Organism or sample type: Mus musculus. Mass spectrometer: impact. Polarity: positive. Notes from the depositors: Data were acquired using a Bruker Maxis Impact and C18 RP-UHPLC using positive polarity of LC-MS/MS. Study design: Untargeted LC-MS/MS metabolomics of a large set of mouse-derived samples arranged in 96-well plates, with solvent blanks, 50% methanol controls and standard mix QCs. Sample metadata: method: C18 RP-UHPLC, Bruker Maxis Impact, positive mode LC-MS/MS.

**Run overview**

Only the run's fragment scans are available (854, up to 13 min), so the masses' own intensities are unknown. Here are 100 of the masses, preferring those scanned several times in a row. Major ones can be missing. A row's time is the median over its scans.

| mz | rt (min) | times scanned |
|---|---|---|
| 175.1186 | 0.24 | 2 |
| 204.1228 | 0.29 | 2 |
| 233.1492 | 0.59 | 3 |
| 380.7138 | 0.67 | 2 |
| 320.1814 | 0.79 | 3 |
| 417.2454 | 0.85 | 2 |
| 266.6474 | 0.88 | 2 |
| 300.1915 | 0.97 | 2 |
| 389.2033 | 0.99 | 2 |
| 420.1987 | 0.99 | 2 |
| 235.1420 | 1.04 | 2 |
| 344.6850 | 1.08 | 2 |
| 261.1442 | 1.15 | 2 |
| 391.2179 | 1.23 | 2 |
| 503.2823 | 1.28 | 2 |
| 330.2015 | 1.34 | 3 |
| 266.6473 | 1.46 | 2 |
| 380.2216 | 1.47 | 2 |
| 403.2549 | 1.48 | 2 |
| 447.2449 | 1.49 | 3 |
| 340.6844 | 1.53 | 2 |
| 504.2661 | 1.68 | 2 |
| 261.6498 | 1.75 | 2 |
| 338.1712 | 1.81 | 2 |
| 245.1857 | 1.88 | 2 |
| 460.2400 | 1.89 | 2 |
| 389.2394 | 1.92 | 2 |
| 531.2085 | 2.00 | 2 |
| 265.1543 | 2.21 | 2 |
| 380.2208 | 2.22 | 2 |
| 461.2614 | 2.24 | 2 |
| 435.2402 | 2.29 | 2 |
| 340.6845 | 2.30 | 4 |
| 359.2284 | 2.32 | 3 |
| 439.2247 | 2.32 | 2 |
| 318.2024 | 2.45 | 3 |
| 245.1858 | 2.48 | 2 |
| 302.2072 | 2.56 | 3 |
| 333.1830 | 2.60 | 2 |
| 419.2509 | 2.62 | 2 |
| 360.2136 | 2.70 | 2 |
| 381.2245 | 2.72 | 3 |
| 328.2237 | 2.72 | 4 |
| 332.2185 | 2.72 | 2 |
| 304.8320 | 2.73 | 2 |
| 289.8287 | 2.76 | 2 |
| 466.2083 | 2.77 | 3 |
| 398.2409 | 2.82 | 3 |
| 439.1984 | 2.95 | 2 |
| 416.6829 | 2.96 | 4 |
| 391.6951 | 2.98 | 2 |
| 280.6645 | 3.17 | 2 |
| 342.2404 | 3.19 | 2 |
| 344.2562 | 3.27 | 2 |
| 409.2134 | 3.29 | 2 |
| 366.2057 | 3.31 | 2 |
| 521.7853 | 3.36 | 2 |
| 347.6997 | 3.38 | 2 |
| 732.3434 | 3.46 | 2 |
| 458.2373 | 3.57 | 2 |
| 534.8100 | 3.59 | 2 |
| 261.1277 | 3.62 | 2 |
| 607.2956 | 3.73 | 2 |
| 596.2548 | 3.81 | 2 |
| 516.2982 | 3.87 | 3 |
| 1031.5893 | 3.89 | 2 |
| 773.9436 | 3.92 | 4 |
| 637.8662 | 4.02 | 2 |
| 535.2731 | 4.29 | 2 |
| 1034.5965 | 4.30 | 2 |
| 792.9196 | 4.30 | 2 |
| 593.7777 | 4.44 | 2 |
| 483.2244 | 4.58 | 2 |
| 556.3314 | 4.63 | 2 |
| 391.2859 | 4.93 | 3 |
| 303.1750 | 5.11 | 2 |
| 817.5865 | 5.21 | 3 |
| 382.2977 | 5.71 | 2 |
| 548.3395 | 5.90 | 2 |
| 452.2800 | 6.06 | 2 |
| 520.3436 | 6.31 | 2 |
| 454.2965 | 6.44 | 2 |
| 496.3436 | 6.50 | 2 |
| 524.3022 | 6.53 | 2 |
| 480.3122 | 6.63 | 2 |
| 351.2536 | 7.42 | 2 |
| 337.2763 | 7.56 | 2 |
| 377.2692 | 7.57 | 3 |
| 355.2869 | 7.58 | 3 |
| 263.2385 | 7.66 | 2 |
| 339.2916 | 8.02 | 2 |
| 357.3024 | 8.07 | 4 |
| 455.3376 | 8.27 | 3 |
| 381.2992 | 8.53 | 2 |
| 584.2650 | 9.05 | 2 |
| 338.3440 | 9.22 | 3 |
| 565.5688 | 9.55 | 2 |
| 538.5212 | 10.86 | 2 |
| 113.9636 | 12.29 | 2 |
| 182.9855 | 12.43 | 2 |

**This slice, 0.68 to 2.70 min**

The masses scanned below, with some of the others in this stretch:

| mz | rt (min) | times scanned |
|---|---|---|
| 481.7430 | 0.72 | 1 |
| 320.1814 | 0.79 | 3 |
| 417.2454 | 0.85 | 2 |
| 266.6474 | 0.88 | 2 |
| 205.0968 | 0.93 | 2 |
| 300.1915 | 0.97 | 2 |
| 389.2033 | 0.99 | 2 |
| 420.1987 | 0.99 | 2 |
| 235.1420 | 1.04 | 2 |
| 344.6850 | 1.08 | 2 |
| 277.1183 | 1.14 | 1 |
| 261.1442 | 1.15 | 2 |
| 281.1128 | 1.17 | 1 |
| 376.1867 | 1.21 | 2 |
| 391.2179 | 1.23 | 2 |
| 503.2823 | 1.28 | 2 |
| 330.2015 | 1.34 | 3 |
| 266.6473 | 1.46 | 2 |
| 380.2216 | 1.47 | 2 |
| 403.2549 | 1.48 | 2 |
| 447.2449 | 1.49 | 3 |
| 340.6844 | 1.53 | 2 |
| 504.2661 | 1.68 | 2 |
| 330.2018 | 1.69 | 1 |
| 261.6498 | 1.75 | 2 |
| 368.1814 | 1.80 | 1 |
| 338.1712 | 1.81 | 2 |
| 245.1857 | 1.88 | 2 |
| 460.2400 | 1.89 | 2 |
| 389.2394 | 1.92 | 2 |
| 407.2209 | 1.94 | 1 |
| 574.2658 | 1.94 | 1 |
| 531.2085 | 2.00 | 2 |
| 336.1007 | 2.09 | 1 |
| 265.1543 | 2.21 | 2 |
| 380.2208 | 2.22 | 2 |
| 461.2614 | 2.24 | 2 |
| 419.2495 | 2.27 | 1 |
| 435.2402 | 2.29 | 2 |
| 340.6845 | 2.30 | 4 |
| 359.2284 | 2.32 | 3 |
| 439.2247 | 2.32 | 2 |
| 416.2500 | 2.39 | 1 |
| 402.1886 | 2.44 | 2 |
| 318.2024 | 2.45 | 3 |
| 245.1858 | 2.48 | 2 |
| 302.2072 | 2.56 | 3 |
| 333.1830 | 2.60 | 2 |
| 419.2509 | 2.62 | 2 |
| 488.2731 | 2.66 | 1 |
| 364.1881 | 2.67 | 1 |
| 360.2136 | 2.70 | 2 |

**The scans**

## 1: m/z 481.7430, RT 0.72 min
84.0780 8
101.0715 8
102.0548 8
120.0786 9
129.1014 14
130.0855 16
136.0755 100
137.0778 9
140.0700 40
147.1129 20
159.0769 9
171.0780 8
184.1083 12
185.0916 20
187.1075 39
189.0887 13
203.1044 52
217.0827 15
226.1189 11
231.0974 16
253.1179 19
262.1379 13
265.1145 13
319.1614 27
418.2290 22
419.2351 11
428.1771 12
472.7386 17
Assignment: By mass alone: 102.0548 C4H8NO2+, 101.0715 C4H9N2O+. Formula: undetermined. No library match.

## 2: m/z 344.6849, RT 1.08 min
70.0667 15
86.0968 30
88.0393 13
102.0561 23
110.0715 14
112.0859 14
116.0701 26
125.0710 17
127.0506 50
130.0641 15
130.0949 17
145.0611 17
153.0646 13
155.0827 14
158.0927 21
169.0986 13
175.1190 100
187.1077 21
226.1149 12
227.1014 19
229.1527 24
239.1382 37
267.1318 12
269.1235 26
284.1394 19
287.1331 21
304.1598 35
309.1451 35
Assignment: By mass alone: 116.0701 C5H10NO2+, 102.0561 C4H8NO2+, 88.0393 C3H6NO2+, 86.0968 C5H12N+, 70.0667 C4H8N+. Formula: undetermined. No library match.

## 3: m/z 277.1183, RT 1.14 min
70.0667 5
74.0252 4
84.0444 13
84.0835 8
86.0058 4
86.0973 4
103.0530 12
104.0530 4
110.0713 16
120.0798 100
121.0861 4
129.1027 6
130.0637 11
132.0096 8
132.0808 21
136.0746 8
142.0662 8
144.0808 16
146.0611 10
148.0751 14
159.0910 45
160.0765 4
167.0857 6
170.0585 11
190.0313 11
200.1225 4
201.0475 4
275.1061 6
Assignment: The ion is C14H17N2O4+. Class: Carboxylic acids and derivatives.
Assigned peaks: 167.0857: C13H11+ (CH6N2O4 lost); 160.0765: C10H10NO+ (C4H7NO3 lost); 159.0910: C10H11N2+ (C4H6O4 lost); 148.0751: C9H10NO+ (C5H7NO3 lost); 146.0611: C9H8NO+ (C5H9NO3 lost); 144.0808: C10H10N+ (C4H7NO4 lost); 142.0662: C10H8N+ (C4H9NO4 lost); 136.0746: C8H10NO+ (C6H7NO3 lost); 132.0808: C9H10N+ (C5H7NO4 lost); 130.0637: C9H8N+ (C5H9NO4 lost); 103.0530: C8H7+ (C6H10N2O4 lost); 84.0444: C4H6NO+ (C10H11NO3 lost); 74.0252: C2H4NO2+; 70.0667: C4H8N+

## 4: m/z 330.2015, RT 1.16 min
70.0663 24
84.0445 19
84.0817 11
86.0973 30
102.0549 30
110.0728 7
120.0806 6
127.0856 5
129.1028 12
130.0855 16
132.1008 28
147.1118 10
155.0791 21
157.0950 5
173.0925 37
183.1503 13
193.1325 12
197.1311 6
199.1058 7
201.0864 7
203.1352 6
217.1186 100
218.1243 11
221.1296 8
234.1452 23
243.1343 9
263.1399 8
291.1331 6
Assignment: Ion C15H28N3O5+, likely [M+H]+ of C15H27N3O5; structure open.
Assigned peaks: 263.1399: C14H19N2O3+; 243.1343: C11H19N2O4+ (C4H9NO lost); 234.1452: C9H20N3O4+ (C6H8O lost); 221.1296: C12H17N2O2+; 217.1186: C9H17N2O4+ (C6H11NO lost); 201.0864: C8H13N2O4+ (C7H15NO lost); 199.1058: C9H15N2O3+ (C6H13NO2 lost); 197.1311: C10H17N2O2+ (C5H11NO3 lost); 193.1325: C11H17N2O+ (C4H11NO4 lost); 183.1503: C10H19N2O+ (C5H9NO4 lost); 173.0925: C7H13N2O3+ (C8H15NO2 lost); 147.1118: C6H15N2O2+ (C9H13NO3 lost); 132.1008: C6H14NO2+ (C9H14N2O3 lost); 130.0855: C6H12NO2+; 127.0856: C6H11N2O+; 102.0549: C4H8NO2+; 86.0973: C5H12N+; 84.0817: C5H10N+; 84.0445: C4H6NO+; 70.0663: C4H8N+
Chance of each structure for C15H27N3O5 [M+H]+: Ile-Pro-Thr, CCC(C)C(N)C(=O)N1CCCC1C(=O)NC(C(=O)O)C(C)O, p=0.08; Leu-Thr-Pro, CC(C)CC(N)C(=O)NC(C(=O)N1CCCC1C(=O)O)C(C)O, p=0.04; not listed, p=0.88

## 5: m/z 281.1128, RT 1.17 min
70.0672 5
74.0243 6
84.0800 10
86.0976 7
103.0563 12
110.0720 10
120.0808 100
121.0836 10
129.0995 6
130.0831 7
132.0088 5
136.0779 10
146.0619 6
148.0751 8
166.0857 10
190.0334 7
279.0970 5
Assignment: Tentatively beta-aspartyl-phenylalanine, NC(CC(=O)NC(Cc1ccccc1)C(=O)O)C(=O)O (C13H16N2O5, [M+H]+).
Assigned peaks: 166.0857: C9H12NO2+ (C4H5NO3 lost); 148.0751: C9H10NO+ (C4H7NO4 lost); 146.0619: C9H8NO+ (C4H9NO4 lost); 136.0779: C8H10NO+ (C5H7NO4 lost); 103.0563: C8H7+ (C5H10N2O5 lost); 86.0976: C5H12N+ (C8H5NO5 lost); 84.0800: C5H10N+ (C8H7NO5 lost); 74.0243: C2H4NO2+; 70.0672: C4H8N+
Chance of each structure for C13H16N2O5 [M+H]+: beta-aspartyl-phenylalanine, NC(CC(=O)NC(Cc1ccccc1)C(=O)O)C(=O)O, p=0.51; Asp-Phe, NC(CC(=O)O)C(=O)NC(Cc1ccccc1)C(=O)O, p=0.06; not listed, p=0.43

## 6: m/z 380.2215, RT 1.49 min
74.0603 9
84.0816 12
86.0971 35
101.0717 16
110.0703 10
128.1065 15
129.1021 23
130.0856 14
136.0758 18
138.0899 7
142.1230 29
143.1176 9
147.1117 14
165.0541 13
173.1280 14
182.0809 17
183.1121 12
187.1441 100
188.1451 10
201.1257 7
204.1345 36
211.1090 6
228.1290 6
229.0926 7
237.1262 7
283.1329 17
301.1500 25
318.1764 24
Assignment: By mass alone: 147.1117 C6H15N2O2+, 101.0717 C4H9N2O+, 86.0971 C5H12N+, 84.0816 C5H10N+, 74.0603 C3H8NO+. Formula: undetermined. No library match.

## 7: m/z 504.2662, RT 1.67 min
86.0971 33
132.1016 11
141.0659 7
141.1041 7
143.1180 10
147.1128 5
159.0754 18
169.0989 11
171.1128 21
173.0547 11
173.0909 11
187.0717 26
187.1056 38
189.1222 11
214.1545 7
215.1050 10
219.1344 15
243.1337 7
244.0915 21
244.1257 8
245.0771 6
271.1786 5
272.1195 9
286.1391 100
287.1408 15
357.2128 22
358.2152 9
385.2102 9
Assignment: By mass alone: 141.1041 C7H13N2O+, 86.0971 C5H12N+. Formula: undetermined. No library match.

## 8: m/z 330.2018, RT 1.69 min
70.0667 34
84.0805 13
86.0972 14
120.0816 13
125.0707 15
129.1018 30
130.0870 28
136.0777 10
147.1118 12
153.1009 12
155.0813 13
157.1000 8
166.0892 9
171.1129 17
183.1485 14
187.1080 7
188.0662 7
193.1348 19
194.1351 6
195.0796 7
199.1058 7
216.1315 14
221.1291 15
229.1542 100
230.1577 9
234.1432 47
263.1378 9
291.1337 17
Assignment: Ion C15H28N3O5+, likely [M+H]+ of C15H27N3O5; structure open.
Assigned peaks: 263.1378: C14H19N2O3+; 234.1432: C9H20N3O4+ (C6H8O lost); 229.1542: C11H21N2O3+ (C4H7NO2 lost); 221.1291: C12H17N2O2+; 199.1058: C9H15N2O3+ (C6H13NO2 lost); 193.1348: C11H17N2O+ (C4H11NO4 lost); 188.0662: C6H10N3O4+ (C9H18O lost); 187.1080: C8H15N2O3+ (C7H13NO2 lost); 183.1485: C10H19N2O+ (C5H9NO4 lost); 171.1129: C8H15N2O2+ (C7H13NO3 lost); 157.1000: C12H13+; 155.0813: C7H11N2O2+ (C8H17NO3 lost); 153.1009: C8H13N2O+ (C7H15NO4 lost); 147.1118: C6H15N2O2+ (C9H13NO3 lost); 136.0777: C8H10NO+ (C7H18N2O4 lost); 130.0870: C6H12NO2+; 125.0707: C6H9N2O+; 86.0972: C5H12N+; 84.0805: C5H10N+; 70.0667: C4H8N+
Chance of each structure for C15H27N3O5 [M+H]+: Thr-Pro-Ile, CCC(C)C(NC(=O)C1CCCN1C(=O)C(N)C(C)O)C(=O)O, p=0.14; Thr-Pro-Leu, CC(C)CC(NC(=O)C1CCCN1C(=O)C(N)C(C)O)C(=O)O, p=0.07; not listed, p=0.79

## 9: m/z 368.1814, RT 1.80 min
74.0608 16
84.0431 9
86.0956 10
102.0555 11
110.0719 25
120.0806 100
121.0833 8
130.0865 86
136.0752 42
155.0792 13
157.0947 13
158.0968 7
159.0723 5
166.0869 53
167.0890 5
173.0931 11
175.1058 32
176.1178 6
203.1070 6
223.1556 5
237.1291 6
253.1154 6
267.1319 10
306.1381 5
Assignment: Ion C17H26N3O6+, likely [M+H]+ of C17H25N3O6; structure open. Class: Polypeptides.
Assigned peaks: 267.1319: C13H19N2O4+ (C4H7NO2 lost); 203.1070: C13H15O2+ (C4H11N3O4 lost); 176.1178: C10H14N3+ (C7H12O6 lost); 173.0931: C7H13N2O3+ (C10H13NO3 lost); 166.0869: C9H12NO2+; 158.0968: C11H12N+; 136.0752: C8H10NO+; 130.0865: C6H12NO2+; 110.0719: C5H8N3+; 102.0555: C4H8NO2+; 86.0956: C5H12N+; 84.0431: C4H6NO+; 74.0608: C3H8NO+
Chance of each structure for C17H25N3O6 [M+H]+: Thr-Thr-Phe, CC(O)C(N)C(=O)NC(C(=O)NC(Cc1ccccc1)C(=O)O)C(C)O, p=0.07; Thr-Phe-Thr, CC(O)C(N)C(=O)NC(Cc1ccccc1)C(=O)NC(C(=O)O)C(C)O, p=0.05; not listed, p=0.88

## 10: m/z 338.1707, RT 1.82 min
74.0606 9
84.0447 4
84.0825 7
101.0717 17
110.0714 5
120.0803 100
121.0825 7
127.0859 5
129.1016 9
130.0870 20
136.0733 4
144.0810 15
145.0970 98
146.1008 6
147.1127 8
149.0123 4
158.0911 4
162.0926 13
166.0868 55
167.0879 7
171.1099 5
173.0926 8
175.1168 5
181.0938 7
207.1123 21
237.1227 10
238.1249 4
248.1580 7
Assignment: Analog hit: H-Thr-Phe-OH | CC(O)C(N)C(=O)NC(Cc1ccccc1)C(=O)O | [M+H]+ | delta +71.0371 | +C3H5NO. That gives C16H23N3O5 ([M+H]+). The scaffold is a hypothesis.
Assigned peaks: 237.1227: C12H17N2O3+ (C4H7NO2 lost); 207.1123: C11H15N2O2+ (C5H9NO3 lost); 173.0926: C7H13N2O3+ (C9H11NO2 lost); 166.0868: C9H12NO2+ (C7H12N2O3 lost); 162.0926: C10H12NO+ (C6H12N2O4 lost); 158.0911: C6H12N3O2+ (C10H12O3 lost); 147.1127: C6H15N2O2+ (C10H9NO3 lost); 145.0970: C6H13N2O2+ (C10H11NO3 lost); 130.0870: C6H12NO2+; 127.0859: C6H11N2O+; 110.0714: C5H8N3+; 101.0717: C4H9N2O+; 84.0825: C5H10N+; 84.0447: C4H6NO+; 74.0606: C3H8NO+

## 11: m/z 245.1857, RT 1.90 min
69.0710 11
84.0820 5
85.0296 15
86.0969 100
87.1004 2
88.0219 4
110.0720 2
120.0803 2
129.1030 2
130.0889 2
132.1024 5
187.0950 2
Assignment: Formula C12H24N2O3, ion [M+H]+. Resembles Leucylleucine (CC(C)CC(N)C(=O)NC(CC(C)C)C(=O)O) but not peak for peak; possibly an isomer. Could also be H-Leu-Ile-OH (CCC(C)C(NC(=O)C(N)CC(C)C)C(=O)O).
Assigned peaks: 132.1024: C6H14NO2+ (C6H11NO lost); 86.0969: C5H12N+ (C7H13NO3 lost); 84.0820: C5H10N+ (C7H15NO3 lost)

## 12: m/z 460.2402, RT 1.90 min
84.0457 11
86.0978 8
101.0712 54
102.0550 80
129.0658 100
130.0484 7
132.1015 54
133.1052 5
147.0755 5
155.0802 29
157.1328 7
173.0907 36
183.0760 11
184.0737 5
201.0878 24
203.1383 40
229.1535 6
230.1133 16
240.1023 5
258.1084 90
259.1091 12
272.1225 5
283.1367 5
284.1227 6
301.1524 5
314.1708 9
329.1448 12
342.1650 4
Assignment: Ion C19H34N5O8+, likely [M+H]+ of C19H33N5O8; structure open.
Assigned peaks: 329.1448: C13H21N4O6+ (C6H13NO2 lost); 258.1084: C10H16N3O5+; 240.1023: C15H14NO2+; 230.1133: C9H16N3O4+; 229.1535: C11H21N2O3+; 203.1383: C9H19N2O3+; 201.0878: C8H13N2O4+; 183.0760: C8H11N2O3+; 157.1328: C8H17N2O+; 132.1015: C6H14NO2+; 129.0658: C5H9N2O2+; 102.0550: C4H8NO2+; 101.0712: C4H9N2O+; 86.0978: C5H12N+; 84.0457: C4H6NO+

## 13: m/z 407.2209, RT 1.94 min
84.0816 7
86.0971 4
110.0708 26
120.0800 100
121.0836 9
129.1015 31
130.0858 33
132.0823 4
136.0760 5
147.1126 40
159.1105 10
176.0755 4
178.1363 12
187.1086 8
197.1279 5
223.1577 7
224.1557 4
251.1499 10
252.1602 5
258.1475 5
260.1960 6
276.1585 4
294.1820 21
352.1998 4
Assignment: By mass alone: 84.0816 C5H10N+. Formula: undetermined. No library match.

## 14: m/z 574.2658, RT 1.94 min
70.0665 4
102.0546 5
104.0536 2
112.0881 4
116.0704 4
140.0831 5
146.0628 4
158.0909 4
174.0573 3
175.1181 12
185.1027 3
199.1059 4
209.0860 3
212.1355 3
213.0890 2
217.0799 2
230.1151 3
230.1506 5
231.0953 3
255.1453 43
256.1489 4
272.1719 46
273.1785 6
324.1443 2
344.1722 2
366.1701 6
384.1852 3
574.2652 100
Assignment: By mass alone: 116.0704 C5H10NO2+, 102.0546 C4H8NO2+, 70.0665 C4H8N+. Formula: undetermined. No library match.

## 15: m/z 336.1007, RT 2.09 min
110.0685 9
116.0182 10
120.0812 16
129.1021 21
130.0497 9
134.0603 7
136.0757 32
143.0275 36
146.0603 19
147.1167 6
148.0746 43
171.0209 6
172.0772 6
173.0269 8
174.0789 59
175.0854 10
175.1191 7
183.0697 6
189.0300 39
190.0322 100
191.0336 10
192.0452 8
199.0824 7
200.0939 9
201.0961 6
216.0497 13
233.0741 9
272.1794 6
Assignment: Ion C15H18N3O4S+, likely [M+H]+ of C15H17N3O4S; structure open. Class: Carboxylic acids and derivatives.
Assigned peaks: 216.0497: C12H10NOS+ (C3H8N2O3 lost); 200.0939: C9H14NO4+ (C6H4N2S lost); 190.0322: C10H8NOS+ (C5H10N2O3 lost); 189.0300: C9H5N2O3+ (C6H13NOS lost); 175.0854: C10H11N2O+ (C5H7NO3S lost); 173.0269: C7H9O3S+ (C8H9N3O lost); 172.0772: C11H10NO+ (C4H8N2O3S lost); 148.0746: C9H10NO+ (C6H8N2O3S lost); 147.1167: C11H15+ (C4H3N3O4S lost); 146.0603: C9H8NO+ (C6H10N2O3S lost); 143.0275: C5H7N2OS+ (C10H11NO3 lost); 136.0757: C8H10NO+; 134.0603: C8H8NO+; 130.0497: C5H8NO3+; 116.0182: C4H6NOS+
Chance of each structure for C15H17N3O4S [M+H]+: O=C(O)CNC(=O)C1CSC(Cc2c[nH]c3ccc(O)cc23)N1 (in silico), p=0.23; not listed, p=0.77

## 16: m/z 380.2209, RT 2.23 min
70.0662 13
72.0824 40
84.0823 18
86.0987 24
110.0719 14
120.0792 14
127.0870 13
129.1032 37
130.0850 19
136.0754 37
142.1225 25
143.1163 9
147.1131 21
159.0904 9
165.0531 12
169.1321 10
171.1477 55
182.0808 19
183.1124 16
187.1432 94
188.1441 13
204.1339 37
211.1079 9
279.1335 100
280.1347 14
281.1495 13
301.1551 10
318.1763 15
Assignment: Tentatively Val-Val-Tyr, CC(C)C(N)C(=O)NC(C(=O)NC(Cc1ccc(O)cc1)C(=O)O)C(C)C or a related isomer (C19H29N3O5, [M+H]+). Class: Polypeptides. This scan alone may not settle the call.
Assigned peaks: 301.1551: C17H21N2O3+; 281.1495: C14H21N2O4+ (C5H9NO lost); 279.1335: C14H19N2O4+ (C5H11NO lost); 211.1079: C10H15N2O3+ (C9H15NO2 lost); 204.1339: C8H18N3O3+ (C11H12O2 lost); 187.1432: C9H19N2O2+ (C10H11NO3 lost); 183.1124: C9H15N2O2+ (C10H15NO3 lost); 182.0808: C9H12NO3+ (C10H18N2O2 lost); 171.1477: C9H19N2O+; 169.1321: C9H17N2O+; 159.0904: C10H11N2+; 147.1131: C6H15N2O2+; 143.1163: C7H15N2O+; 142.1225: C8H16NO+; 136.0754: C8H10NO+; 130.0850: C6H12NO2+; 127.0870: C6H11N2O+; 110.0719: C5H8N3+; 84.0823: C5H10N+; 72.0824: C4H10N+; 70.0662: C4H8N+

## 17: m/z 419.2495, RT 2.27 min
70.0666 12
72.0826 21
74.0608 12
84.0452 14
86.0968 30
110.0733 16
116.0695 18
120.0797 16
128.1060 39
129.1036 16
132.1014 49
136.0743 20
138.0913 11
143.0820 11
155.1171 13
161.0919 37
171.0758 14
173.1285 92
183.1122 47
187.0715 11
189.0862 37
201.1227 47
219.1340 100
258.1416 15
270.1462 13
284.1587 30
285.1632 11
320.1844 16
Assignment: Ion C18H35N4O7+, likely [M+H]+ of C18H34N4O7; structure open.
Assigned peaks: 320.1844: C13H26N3O6+ (C5H9NO lost); 270.1462: C12H20N3O4+ (C6H15NO3 lost); 219.1340: C9H19N2O4+; 201.1227: C9H17N2O3+; 189.0862: C7H13N2O4+; 187.0715: C7H11N2O4+; 183.1122: C9H15N2O2+; 173.1285: C8H17N2O2+; 171.0758: C7H11N2O3+; 161.0919: C6H13N2O3+; 155.1171: C8H15N2O+; 143.0820: C6H11N2O2+; 138.0913: C8H12NO+; 132.1014: C6H14NO2+; 86.0968: C5H12N+; 84.0452: C4H6NO+; 74.0608: C3H8NO+; 72.0826: C4H10N+; 70.0666: C4H8N+
Chance of each structure for C18H34N4O7 [M+H]+: CC(C)CC(NC(=O)C(CO)NC(=O)C(NC(=O)C(N)C(C)C)C(C)O)C(=O)O (in silico), p=0.06; CCC(C)C(NC(=O)C(CO)NC(=O)C(NC(=O)C(N)C(C)C)C(C)O)C(=O)O (in silico), p=0.05; not listed, p=0.89

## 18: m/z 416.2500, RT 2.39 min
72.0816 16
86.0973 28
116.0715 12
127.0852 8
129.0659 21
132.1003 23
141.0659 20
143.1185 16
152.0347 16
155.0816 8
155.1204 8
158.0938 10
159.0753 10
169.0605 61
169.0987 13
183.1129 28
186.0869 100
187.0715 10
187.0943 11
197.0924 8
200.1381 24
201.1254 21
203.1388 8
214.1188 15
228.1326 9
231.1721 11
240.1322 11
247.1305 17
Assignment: By mass alone: 116.0715 C5H10NO2+, 86.0973 C5H12N+, 72.0816 C4H10N+. Formula: undetermined. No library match.

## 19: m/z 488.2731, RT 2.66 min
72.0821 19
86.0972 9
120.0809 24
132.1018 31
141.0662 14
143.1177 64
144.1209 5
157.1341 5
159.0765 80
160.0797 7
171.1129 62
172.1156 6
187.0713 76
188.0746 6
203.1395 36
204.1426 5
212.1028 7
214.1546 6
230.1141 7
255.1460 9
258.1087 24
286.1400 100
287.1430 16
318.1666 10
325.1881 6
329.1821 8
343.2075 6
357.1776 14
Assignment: Ion C21H38N5O8+, likely [M+H]+ of C21H37N5O8; structure open.
Assigned peaks: 343.2075: C13H31N2O8+ (C8H7N3 lost); 329.1821: C14H25N4O5+ (C7H13NO3 lost); 318.1666: C13H24N3O6+ (C8H14N2O2 lost); 286.1400: C12H20N3O5+; 258.1087: C10H16N3O5+; 230.1141: C9H16N3O4+; 214.1546: C10H20N3O2+; 212.1028: C9H14N3O3+; 203.1395: C9H19N2O3+; 187.0713: C7H11N2O4+; 171.1129: C8H15N2O2+; 159.0765: C6H11N2O3+; 157.1341: C8H17N2O+; 143.1177: C7H15N2O+; 141.0662: C6H9N2O2+; 132.1018: C6H14NO2+; 86.0972: C5H12N+; 72.0821: C4H10N+
Chance of each structure for C21H37N5O8 [M+H]+: CC(C)CC(NC(=O)C(C)NC(=O)C(CC(=O)O)NC(=O)C(C)NC(=O)C(N)C(C)C)C(=O)O (in silico), p=0.08; CCC(C)C(NC(=O)C(C)NC(=O)C(CC(=O)O)NC(=O)C(C)NC(=O)C(N)C(C)C)C(=O)O (in silico), p=0.03; not listed, p=0.89

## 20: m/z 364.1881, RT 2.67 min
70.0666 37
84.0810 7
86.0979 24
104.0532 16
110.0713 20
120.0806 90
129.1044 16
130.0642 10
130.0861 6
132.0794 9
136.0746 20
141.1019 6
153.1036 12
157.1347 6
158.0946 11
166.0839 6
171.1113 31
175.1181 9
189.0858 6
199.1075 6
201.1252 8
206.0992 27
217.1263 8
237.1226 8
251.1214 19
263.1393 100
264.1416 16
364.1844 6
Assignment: Ion C18H26N3O5+, likely [M+H]+ of C18H25N3O5; structure open.
Assigned peaks: 364.1844: C18H26N3O5+ precursor; 263.1393: C14H19N2O3+ (C4H7NO2 lost); 251.1214: C16H15N2O+; 237.1226: C12H17N2O3+ (C6H9NO2 lost); 206.0992: C15H12N+; 201.1252: C9H17N2O3+ (C9H9NO2 lost); 199.1075: C9H15N2O3+ (C9H11NO2 lost); 189.0858: C7H13N2O4+ (C11H13NO lost); 171.1113: C8H15N2O2+ (C10H11NO3 lost); 157.1347: C8H17N2O+; 153.1036: C8H13N2O+; 141.1019: C7H13N2O+; 136.0746: C8H10NO+; 132.0794: C9H10N+; 130.0861: C6H12NO2+; 130.0642: C9H8N+; 110.0713: C5H8N3+; 86.0979: C5H12N+; 84.0810: C5H10N+; 70.0666: C4H8N+
Chance of each structure for C18H25N3O5 [M+H]+: Thr-Pro-Phe, CC(O)C(N)C(=O)N1CCCC1C(=O)NC(Cc1ccccc1)C(=O)O, p=0.26; not listed, p=0.74

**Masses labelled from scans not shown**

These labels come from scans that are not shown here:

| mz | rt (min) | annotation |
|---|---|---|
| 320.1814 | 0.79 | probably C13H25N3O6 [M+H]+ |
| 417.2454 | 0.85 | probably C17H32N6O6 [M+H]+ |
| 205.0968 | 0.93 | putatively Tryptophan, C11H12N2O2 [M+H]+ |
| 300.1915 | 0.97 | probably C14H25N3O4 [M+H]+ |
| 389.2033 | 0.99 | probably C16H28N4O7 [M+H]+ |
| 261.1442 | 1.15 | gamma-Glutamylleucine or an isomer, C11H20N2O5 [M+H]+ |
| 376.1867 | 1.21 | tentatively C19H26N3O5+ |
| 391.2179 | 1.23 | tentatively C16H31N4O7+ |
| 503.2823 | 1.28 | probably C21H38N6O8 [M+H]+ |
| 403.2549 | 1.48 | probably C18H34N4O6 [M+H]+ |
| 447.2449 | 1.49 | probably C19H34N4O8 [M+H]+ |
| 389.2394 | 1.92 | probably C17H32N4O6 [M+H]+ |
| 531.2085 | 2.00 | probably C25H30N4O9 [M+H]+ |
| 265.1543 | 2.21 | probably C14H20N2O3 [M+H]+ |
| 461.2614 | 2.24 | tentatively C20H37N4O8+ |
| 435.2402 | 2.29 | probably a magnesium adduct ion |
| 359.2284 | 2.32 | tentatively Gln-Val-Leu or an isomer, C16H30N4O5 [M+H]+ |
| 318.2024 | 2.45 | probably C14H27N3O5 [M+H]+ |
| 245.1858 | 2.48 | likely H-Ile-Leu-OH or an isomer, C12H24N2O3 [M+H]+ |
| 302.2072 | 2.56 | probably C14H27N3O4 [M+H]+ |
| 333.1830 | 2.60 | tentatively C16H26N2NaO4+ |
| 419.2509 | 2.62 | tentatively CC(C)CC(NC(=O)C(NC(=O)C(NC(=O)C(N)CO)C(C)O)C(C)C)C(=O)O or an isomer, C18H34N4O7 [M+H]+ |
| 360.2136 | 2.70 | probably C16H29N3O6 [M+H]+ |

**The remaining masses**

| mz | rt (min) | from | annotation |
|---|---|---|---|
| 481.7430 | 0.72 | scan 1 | no label |
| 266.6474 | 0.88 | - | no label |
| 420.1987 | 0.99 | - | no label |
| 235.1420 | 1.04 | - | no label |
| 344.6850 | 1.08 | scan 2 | no label |
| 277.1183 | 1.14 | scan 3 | C14H17N2O4+ |
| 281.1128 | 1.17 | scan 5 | tentatively beta-aspartyl-phenylalanine, C13H16N2O5 [M+H]+ |
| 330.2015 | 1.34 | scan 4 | probably C15H27N3O5 [M+H]+ |
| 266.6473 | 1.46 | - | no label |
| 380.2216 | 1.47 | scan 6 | no label |
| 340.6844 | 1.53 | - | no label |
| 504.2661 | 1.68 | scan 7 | no label |
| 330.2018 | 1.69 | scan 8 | probably C15H27N3O5 [M+H]+ |
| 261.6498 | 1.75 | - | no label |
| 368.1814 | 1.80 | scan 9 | probably C17H25N3O6 [M+H]+ |
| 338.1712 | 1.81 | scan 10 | probably C16H23N3O5 [M+H]+ |
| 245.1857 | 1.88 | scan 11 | tentatively Leucylleucine or an isomer, C12H24N2O3 [M+H]+ |
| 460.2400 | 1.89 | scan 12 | probably C19H33N5O8 [M+H]+ |
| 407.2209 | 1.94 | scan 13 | no label |
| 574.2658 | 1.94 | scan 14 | no label |
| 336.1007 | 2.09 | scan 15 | probably C15H17N3O4S [M+H]+ |
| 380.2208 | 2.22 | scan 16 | tentatively Val-Val-Tyr or an isomer, C19H29N3O5 [M+H]+ |
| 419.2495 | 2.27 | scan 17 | probably C18H34N4O7 [M+H]+ |
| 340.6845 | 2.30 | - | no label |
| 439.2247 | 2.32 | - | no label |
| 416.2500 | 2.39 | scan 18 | no label |
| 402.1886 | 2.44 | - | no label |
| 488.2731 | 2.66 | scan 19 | probably C21H37N5O8 [M+H]+ |
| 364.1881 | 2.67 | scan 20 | probably C18H25N3O5 [M+H]+ |